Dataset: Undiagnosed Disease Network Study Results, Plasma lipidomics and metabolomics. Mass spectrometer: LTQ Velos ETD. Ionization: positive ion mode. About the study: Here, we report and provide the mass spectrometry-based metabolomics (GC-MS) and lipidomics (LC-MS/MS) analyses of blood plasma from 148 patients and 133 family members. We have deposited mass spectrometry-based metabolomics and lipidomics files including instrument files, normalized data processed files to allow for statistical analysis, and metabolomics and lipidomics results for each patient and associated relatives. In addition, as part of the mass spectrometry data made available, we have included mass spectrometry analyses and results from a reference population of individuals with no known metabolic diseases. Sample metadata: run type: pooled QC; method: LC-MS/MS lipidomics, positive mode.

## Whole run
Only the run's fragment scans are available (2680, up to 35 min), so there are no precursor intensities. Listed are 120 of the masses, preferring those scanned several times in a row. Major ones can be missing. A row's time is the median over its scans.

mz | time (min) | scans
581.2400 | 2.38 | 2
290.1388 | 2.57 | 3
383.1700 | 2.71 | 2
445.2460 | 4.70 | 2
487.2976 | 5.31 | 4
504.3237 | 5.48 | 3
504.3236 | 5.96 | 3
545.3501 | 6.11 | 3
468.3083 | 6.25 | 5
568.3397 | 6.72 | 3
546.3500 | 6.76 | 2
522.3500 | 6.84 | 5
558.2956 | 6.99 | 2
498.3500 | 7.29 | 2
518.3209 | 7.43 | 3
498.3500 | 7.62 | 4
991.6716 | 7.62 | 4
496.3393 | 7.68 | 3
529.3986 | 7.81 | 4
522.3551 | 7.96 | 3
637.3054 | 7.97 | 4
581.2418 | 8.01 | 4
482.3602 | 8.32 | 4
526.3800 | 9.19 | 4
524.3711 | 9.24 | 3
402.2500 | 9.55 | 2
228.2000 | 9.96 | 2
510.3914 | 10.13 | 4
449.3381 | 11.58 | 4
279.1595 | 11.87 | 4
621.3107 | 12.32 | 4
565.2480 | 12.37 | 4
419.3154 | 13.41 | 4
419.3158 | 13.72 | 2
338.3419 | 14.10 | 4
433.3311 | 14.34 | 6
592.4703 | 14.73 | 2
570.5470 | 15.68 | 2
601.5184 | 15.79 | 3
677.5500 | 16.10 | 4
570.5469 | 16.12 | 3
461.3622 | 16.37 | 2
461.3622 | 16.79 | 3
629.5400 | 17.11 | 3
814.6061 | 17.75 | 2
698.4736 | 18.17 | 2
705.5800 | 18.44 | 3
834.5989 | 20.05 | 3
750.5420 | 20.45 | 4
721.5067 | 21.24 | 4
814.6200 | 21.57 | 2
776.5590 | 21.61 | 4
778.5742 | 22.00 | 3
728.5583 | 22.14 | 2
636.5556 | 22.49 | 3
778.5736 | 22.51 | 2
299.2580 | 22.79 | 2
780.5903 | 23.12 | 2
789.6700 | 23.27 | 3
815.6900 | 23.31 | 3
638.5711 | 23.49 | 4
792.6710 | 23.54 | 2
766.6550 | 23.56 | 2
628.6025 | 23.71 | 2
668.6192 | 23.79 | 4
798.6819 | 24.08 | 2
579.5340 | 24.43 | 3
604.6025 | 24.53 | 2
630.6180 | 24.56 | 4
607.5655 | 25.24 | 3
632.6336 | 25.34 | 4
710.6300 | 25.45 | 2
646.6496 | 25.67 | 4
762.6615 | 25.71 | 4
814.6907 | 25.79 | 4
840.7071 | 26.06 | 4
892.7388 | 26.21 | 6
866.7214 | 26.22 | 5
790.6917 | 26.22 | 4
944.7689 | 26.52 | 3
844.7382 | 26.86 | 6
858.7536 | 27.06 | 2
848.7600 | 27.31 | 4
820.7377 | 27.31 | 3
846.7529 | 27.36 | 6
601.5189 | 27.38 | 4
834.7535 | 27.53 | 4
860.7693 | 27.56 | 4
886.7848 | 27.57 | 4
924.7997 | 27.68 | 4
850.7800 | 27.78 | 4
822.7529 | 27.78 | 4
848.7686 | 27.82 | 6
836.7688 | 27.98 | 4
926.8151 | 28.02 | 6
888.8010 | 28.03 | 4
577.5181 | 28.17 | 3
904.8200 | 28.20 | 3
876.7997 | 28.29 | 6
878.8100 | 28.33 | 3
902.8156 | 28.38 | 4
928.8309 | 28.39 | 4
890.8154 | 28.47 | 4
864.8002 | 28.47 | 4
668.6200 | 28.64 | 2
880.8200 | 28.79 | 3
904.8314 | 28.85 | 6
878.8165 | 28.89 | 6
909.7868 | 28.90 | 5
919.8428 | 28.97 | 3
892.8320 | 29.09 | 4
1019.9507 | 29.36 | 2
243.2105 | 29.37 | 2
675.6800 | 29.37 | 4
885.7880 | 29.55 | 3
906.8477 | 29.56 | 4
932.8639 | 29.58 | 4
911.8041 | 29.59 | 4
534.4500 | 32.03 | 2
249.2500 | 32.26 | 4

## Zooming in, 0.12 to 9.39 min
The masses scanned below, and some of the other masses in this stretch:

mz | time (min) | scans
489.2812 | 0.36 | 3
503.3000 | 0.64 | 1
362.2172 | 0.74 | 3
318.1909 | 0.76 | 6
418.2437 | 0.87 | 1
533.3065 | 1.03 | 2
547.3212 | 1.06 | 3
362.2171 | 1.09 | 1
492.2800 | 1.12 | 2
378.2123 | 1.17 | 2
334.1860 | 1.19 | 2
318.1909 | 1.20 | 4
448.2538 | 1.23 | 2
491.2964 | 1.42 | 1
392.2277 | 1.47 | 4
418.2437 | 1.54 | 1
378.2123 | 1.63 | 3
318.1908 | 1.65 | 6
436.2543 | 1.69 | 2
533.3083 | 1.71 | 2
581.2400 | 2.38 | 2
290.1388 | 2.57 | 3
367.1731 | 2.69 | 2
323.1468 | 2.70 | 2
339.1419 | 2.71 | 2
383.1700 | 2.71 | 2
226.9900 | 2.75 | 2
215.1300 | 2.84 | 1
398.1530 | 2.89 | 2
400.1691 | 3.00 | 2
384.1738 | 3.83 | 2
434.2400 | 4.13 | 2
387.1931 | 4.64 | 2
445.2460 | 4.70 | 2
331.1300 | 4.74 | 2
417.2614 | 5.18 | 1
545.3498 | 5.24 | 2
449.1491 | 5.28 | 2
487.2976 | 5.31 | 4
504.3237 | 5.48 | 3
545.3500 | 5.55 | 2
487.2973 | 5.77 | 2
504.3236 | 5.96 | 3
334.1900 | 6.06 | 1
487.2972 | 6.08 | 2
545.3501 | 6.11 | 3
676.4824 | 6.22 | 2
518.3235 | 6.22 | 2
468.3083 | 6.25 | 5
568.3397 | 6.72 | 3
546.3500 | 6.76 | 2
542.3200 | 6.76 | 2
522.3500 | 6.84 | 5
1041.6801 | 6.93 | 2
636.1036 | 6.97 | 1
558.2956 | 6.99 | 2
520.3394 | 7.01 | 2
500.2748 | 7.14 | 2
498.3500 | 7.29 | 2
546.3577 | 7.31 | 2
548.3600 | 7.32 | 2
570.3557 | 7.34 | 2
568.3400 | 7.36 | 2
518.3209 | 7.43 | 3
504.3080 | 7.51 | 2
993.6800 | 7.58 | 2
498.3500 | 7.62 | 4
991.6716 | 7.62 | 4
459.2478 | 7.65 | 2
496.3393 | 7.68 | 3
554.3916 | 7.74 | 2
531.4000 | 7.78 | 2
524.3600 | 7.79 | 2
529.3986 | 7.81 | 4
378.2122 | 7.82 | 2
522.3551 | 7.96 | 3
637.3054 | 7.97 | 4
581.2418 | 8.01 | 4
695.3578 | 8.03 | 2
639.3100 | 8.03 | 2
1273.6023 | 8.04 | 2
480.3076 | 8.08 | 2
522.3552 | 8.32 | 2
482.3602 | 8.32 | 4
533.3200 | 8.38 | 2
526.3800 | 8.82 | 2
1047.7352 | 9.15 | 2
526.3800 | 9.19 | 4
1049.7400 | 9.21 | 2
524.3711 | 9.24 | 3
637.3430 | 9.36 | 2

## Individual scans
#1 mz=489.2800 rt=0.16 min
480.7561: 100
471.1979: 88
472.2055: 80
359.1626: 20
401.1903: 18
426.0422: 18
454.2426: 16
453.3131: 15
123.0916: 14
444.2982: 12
Losses from the precursor: H2O + NH3 to 454.2426. By mass alone: 123.0916 C7H11N2+.

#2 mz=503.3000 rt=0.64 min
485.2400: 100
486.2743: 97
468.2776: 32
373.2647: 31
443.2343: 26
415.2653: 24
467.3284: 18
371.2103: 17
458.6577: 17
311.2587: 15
Best ion formula, uncertain: C29H43O7+. This scan alone may not settle the call.

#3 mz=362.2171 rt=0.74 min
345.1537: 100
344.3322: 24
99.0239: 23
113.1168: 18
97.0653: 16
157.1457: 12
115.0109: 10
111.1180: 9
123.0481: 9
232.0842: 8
The ion is C17H32NO7+. This scan alone may not settle the call.

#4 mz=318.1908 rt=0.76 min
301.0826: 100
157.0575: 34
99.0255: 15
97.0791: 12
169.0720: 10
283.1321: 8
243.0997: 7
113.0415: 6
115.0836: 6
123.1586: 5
The ion is C15H28NO6+. This scan alone may not settle the call. Much of the strong signal is not assigned to this ion.

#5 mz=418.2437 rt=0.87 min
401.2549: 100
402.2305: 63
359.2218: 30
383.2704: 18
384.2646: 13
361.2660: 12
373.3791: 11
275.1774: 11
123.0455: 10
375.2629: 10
Best ion formula, uncertain: C20H36NO8+. This scan alone may not settle the call. Much of the strong signal is not assigned to this ion.

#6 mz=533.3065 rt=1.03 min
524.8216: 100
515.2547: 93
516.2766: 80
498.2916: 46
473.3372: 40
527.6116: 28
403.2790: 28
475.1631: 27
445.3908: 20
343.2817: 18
Best ion formula, uncertain: C25H45N2O10+. This ion alone may not settle the call.

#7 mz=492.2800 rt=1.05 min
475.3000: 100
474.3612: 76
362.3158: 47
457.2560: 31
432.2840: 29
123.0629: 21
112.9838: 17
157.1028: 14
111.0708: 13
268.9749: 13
The ion is C23H42NO10+. This scan alone may not settle the call. Much of the strong signal is not assigned to this ion.

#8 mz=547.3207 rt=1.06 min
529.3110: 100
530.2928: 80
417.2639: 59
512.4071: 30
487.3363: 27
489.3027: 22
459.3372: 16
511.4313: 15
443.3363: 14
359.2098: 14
Best ion formula, uncertain: C25H44N6NaO6+.
Peaks:
  530.2928: C25H41N5NaO6+
  529.3110: C25H42N6NaO5+
  489.3027: C24H42N4NaO5+
  443.3363: C24H44N4NaO2+

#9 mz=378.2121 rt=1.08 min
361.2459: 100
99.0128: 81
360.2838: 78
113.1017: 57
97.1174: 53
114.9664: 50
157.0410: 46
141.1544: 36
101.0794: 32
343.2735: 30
The ion is C17H32NO8+. This scan alone may not settle the call. Much of the strong signal is not assigned to this ion.

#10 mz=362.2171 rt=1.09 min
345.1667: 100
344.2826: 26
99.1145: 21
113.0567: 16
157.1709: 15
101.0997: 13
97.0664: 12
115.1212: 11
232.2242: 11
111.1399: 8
The ion is C17H32NO7+. This scan alone may not settle the call. Much of the strong signal is not assigned to this ion.

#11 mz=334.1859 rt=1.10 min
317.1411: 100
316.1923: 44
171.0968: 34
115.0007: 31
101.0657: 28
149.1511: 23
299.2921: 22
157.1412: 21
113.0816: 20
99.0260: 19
By mass alone: 113.0816 C4H9N4+.

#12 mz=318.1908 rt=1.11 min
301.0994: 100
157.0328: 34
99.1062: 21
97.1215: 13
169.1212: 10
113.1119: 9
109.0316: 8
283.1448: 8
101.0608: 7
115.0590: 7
The ion is C15H28NO6+. This scan alone may not settle the call. Much of the strong signal is not assigned to this ion.

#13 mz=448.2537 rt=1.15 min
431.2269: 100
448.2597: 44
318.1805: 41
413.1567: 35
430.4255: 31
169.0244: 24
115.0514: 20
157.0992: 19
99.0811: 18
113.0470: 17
Losses from the precursor: NH3 to 431.2269. By mass alone: 169.0244 C6H5N2O4+.

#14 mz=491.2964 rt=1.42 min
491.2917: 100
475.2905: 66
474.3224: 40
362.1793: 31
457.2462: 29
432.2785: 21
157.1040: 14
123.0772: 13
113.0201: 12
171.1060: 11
No confident match or formula.

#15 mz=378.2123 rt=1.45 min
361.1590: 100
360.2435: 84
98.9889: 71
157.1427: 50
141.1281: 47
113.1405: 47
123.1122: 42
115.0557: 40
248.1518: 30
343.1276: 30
Best ion formula, uncertain: C17H32NO8+. This scan alone may not settle the call. Much of the strong signal is not assigned to this ion.

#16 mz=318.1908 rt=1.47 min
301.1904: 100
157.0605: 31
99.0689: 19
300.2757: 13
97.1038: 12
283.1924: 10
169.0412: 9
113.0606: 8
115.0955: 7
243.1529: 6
The ion is C15H28NO6+. This scan alone may not settle the call.

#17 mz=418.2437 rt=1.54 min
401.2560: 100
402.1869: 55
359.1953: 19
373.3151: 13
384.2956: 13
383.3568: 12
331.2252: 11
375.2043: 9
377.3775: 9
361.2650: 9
Best ion formula, uncertain: C20H36NO8+. This scan alone may not settle the call. Much of the strong signal is not assigned to this ion.

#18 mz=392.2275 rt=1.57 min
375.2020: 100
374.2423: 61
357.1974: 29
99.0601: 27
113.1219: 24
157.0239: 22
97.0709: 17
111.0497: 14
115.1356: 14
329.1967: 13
Best ion formula, uncertain: C19H30N5O4+. This scan alone may not settle the call.

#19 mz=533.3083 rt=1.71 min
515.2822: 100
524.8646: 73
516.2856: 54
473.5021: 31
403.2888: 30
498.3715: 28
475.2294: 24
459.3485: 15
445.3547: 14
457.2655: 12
Best ion formula, uncertain: C28H46NaO8+. This scan alone may not settle the call.

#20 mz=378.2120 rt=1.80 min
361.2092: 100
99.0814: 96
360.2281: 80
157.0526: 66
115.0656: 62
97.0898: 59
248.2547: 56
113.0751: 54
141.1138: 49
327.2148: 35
No annotation.

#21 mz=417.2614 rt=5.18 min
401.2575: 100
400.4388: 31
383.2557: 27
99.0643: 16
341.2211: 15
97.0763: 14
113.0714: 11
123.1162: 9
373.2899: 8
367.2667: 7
By mass alone: 123.1162 C9H15+, 113.0714 C5H9N2O+, 97.0763 C5H9N2+.

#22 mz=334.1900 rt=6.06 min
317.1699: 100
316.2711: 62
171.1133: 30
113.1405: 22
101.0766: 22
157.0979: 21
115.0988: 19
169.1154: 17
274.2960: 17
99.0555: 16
By mass alone: 171.1133 C8H15N2O2+, 99.0555 C4H7N2O+.

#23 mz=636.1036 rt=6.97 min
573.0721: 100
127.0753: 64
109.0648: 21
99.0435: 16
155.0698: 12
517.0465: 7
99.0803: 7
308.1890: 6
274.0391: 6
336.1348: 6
By mass alone: 127.0753 C7H11O2+, 109.0648 C7H9O+, 99.0803 C6H11O+.

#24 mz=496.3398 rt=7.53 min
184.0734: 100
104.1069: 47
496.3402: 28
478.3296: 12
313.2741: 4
Fragments are those of a lysophosphatidylcholine. Mass fits LPC 16:0, C24H50NO7P, as [M+H]+.
Peaks:
  496.3402: precursor
  478.3296: C24H49NO6P+
  184.0734: C5H15NO4P+
  104.1069: C5H14NO+

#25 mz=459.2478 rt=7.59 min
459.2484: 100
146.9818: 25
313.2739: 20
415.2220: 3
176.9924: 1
Tentatively C=COP(=O)(O)OCC(O)COC(=O)CCCCCCCCCCCCCCC or a related isomer (C21H41O7P, [M+Na]+).
Chance of each structure for C21H41O7P [M+Na]+:
  C=COP(=O)(O)OCC(O)COC(=O)CCCCCCCCCCCCCCC: 0.25
  CCCCCCCCCCCCCCCC(=O)OCC(O)COP1(=O)OCCO1 (in silico): 0.10
  none of these: 0.65
Peaks:
  459.2484: precursor
  415.2220: C19H37NaO6P+
  313.2739: C19H37O3+
  146.9818: C2H5NaO4P+

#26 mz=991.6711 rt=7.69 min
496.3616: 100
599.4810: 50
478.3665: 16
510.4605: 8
Appears at about the same time as scan 24, and the two masses fit one molecule, C24H50NO7P, as [M+H]+ there and [2M+H]+ here. The ion is then C48H101N2O14P2+.
Peaks:
  599.4810: C35H68O5P+
  496.3616: C28H50NO6+

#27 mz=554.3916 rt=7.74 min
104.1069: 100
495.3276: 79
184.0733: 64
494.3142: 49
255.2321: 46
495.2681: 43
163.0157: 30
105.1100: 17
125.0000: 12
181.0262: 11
Best ion formula, uncertain: C26H57N3O7P+. This scan alone may not settle the call.
Peaks:
  255.2321: C16H31O2+
  184.0733: C5H15NO4P+
  181.0262: C5H10O5P+
  163.0157: C5H8O4P+
  125.0000: C2H6O4P+
  104.1069: C5H14NO+

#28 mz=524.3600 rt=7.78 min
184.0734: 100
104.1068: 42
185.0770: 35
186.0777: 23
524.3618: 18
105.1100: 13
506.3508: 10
Best ion formula, uncertain: C26H53NO7P+. What was isolated is the M+2 isotope of that ion.

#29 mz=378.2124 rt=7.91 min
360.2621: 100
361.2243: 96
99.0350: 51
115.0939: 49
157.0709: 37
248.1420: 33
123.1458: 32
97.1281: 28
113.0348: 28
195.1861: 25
By mass alone: 113.0348 C4H5N2O2+.

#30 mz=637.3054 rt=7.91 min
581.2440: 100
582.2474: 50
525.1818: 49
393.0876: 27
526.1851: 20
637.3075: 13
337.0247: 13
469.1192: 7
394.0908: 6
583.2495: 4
Best ion formula, uncertain: C33H51O8P2+.
Chance of each structure for C33H50O8P2 [M+H]+:
  CC(C)(C)c1ccc(OP2(=O)OCC3(CO2)COP(=O)(Oc2ccc(C(C)(C)C)cc2C(C)(C)C)OC3)c(C(C)(C)C)c1: 0.47
  none of these: 0.53
Peaks:
  637.3075: precursor
  581.2440: C29H43O8P2+
  525.1818: C25H35O8P2+
  469.1192: C21H27O8P2+
  393.0876: C15H23O8P2+

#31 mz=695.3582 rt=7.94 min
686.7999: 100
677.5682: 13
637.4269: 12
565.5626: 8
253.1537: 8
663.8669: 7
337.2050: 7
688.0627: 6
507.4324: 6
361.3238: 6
Best ion formula, uncertain: C35H57N2O8P2+. This ion alone may not settle the call. Much of the strong signal is not assigned to this ion.

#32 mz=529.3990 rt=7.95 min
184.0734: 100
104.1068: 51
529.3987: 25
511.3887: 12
Losses from the precursor: H2O to 511.3887. Ranked ion formulas (unconfirmed): C32H53N2O4+ 0.83; C25H58N2O7P+ 0.15. Top candidate: [M+H]+ of C32H52N2O4. Assuming C32H53N2O4+: peaks explained: 511.3887 C32H51N2O3+, 104.1068 C5H14NO+.

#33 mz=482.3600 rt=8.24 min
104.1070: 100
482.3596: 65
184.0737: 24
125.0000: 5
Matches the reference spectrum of LPC O-16:0: C24H52NO6P, ion [M+H]+. The spectrum does not separate it from PC O-16:0.
Peaks:
  482.3596: precursor
  184.0737: C5H15NO4P+
  125.0000: C2H6O4P+
  104.1070: C5H14NO+

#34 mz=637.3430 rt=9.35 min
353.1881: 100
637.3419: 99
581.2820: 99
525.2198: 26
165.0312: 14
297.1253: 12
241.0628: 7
Losses from the precursor: C4H8 to 581.2820. Ranked ion formulas (unconfirmed): C41H50O4P+ 0.09.

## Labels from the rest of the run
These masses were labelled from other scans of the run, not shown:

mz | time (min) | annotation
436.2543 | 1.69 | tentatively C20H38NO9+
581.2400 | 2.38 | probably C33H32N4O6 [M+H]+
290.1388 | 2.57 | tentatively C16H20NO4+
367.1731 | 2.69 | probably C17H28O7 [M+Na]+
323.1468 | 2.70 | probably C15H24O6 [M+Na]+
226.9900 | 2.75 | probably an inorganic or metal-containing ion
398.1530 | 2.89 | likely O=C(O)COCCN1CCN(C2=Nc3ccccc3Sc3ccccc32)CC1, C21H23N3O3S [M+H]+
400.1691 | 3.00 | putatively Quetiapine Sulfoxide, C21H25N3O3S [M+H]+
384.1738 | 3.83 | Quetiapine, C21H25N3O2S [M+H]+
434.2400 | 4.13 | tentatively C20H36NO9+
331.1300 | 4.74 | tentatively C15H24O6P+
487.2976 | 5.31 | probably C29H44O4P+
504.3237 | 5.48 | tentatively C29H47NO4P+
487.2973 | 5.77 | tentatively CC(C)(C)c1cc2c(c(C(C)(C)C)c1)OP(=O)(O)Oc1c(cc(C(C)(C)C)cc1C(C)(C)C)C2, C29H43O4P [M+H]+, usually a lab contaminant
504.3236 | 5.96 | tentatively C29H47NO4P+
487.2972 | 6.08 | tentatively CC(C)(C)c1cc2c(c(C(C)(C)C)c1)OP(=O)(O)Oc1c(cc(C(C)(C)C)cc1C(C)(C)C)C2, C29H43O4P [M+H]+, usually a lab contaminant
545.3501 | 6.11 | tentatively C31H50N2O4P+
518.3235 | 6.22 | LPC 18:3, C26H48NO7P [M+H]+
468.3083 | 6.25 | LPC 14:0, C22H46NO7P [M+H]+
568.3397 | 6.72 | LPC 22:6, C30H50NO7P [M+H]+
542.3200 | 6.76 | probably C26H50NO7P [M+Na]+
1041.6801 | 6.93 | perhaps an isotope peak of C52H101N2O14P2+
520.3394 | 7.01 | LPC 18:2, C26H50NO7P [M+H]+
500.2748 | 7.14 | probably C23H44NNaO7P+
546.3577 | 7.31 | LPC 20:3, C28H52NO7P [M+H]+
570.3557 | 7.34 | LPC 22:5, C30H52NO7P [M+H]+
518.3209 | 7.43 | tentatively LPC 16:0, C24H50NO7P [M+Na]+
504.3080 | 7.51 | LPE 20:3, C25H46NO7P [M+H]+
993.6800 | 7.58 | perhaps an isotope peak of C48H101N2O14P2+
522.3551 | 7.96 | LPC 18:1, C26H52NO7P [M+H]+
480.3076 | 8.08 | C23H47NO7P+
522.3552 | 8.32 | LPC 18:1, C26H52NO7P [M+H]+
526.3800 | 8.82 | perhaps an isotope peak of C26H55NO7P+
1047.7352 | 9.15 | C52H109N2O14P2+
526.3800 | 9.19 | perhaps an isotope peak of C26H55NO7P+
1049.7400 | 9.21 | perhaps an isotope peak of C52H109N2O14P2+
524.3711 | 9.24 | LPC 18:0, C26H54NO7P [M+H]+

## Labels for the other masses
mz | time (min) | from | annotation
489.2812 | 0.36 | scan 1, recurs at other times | unknown (perhaps background, or a peak's tail)
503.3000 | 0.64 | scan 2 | tentatively C29H43O7+
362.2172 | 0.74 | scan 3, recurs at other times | probably C17H32NO7+ (perhaps background, or a peak's tail)
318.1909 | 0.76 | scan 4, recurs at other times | probably C15H28NO6+ (the spectrum may be mixed) (perhaps background, or a peak's tail)
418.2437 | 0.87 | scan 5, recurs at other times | tentatively C20H36NO8+ (the spectrum may be mixed) (perhaps background, or a peak's tail)
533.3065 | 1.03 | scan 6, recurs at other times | tentatively C25H45N2O10+ (perhaps background, or a peak's tail)
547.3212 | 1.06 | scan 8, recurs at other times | tentatively C25H44N6NaO6+ (perhaps background, or a peak's tail)
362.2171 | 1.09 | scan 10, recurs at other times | probably C17H32NO7+ (the spectrum may be mixed) (perhaps background, or a peak's tail)
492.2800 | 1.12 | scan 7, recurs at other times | probably C23H42NO10+ (the spectrum may be mixed) (perhaps background, or a peak's tail)
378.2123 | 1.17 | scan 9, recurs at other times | probably C17H32NO8+ (the spectrum may be mixed) (perhaps background, or a peak's tail)
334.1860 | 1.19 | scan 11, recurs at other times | unknown (perhaps background, or a peak's tail)
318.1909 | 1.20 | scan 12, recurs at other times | probably C15H28NO6+ (the spectrum may be mixed) (perhaps background, or a peak's tail)
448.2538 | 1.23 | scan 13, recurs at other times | unknown (perhaps background, or a peak's tail)
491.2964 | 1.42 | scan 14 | unknown
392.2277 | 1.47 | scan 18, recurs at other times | tentatively C19H30N5O4+ (perhaps background, or a peak's tail)
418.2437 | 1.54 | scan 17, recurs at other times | tentatively C20H36NO8+ (the spectrum may be mixed) (perhaps background, or a peak's tail)
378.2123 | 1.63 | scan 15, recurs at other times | tentatively C17H32NO8+ (the spectrum may be mixed) (perhaps background, or a peak's tail)
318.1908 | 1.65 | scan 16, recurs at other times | probably C15H28NO6+ (perhaps background, or a peak's tail)
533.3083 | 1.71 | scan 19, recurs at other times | tentatively C28H46NaO8+ (perhaps background, or a peak's tail)
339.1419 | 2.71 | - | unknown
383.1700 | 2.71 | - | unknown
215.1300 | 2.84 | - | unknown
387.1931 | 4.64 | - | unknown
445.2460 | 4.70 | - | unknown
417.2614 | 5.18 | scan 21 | unknown
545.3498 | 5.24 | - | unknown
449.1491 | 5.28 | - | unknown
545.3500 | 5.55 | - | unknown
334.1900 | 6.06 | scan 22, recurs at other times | unknown (perhaps background, or a peak's tail)
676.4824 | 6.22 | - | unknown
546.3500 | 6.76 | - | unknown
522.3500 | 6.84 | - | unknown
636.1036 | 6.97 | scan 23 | unknown
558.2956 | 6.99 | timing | probably [M+K]+ of the molecule that gives 520.3394 (LPC 18:2)
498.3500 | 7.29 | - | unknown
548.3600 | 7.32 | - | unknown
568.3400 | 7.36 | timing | probably [M+Na]+ of the molecule that gives 546.3577 (LPC 20:3)
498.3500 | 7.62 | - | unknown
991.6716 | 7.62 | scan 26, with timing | probably [2M+H]+ of the molecule that gives 496.3393 (LPC 16:0)
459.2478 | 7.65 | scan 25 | tentatively C=COP(=O)(O)OCC(O)COC(=O)CCCCCCCCCCCCCCC or an isomer, C21H41O7P [M+Na]+
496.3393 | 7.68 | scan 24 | LPC 16:0, C24H50NO7P [M+H]+
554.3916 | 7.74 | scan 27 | tentatively C26H57N3O7P+
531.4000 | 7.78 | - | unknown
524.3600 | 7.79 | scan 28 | perhaps an isotope peak of C26H53NO7P+
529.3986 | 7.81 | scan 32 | unknown
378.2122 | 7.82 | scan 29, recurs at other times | unknown (perhaps background, or a peak's tail)
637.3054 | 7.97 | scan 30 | tentatively C33H51O8P2+
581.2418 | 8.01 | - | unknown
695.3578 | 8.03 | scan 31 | tentatively C35H57N2O8P2+ (the spectrum may be mixed)
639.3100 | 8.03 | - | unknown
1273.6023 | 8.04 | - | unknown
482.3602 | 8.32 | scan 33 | putatively LPC O-16:0 or an isomer, C24H52NO6P [M+H]+
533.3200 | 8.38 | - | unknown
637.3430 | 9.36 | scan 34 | unknown

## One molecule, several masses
- At 7.01 min, 2 masses probably come from one molecule, LPC 18:2 (C26H50NO7P): 520.3394 [M+H]+ and 558.2956 [M+K]+.
- At 7.31 min, 2 masses probably come from one molecule, LPC 20:3 (C28H52NO7P): 546.3577 [M+H]+ and 568.3400 [M+Na]+.
- At 7.68 min, 2 masses probably come from one molecule, LPC 16:0 (C24H50NO7P): 496.3393 [M+H]+ and 991.6716 [2M+H]+.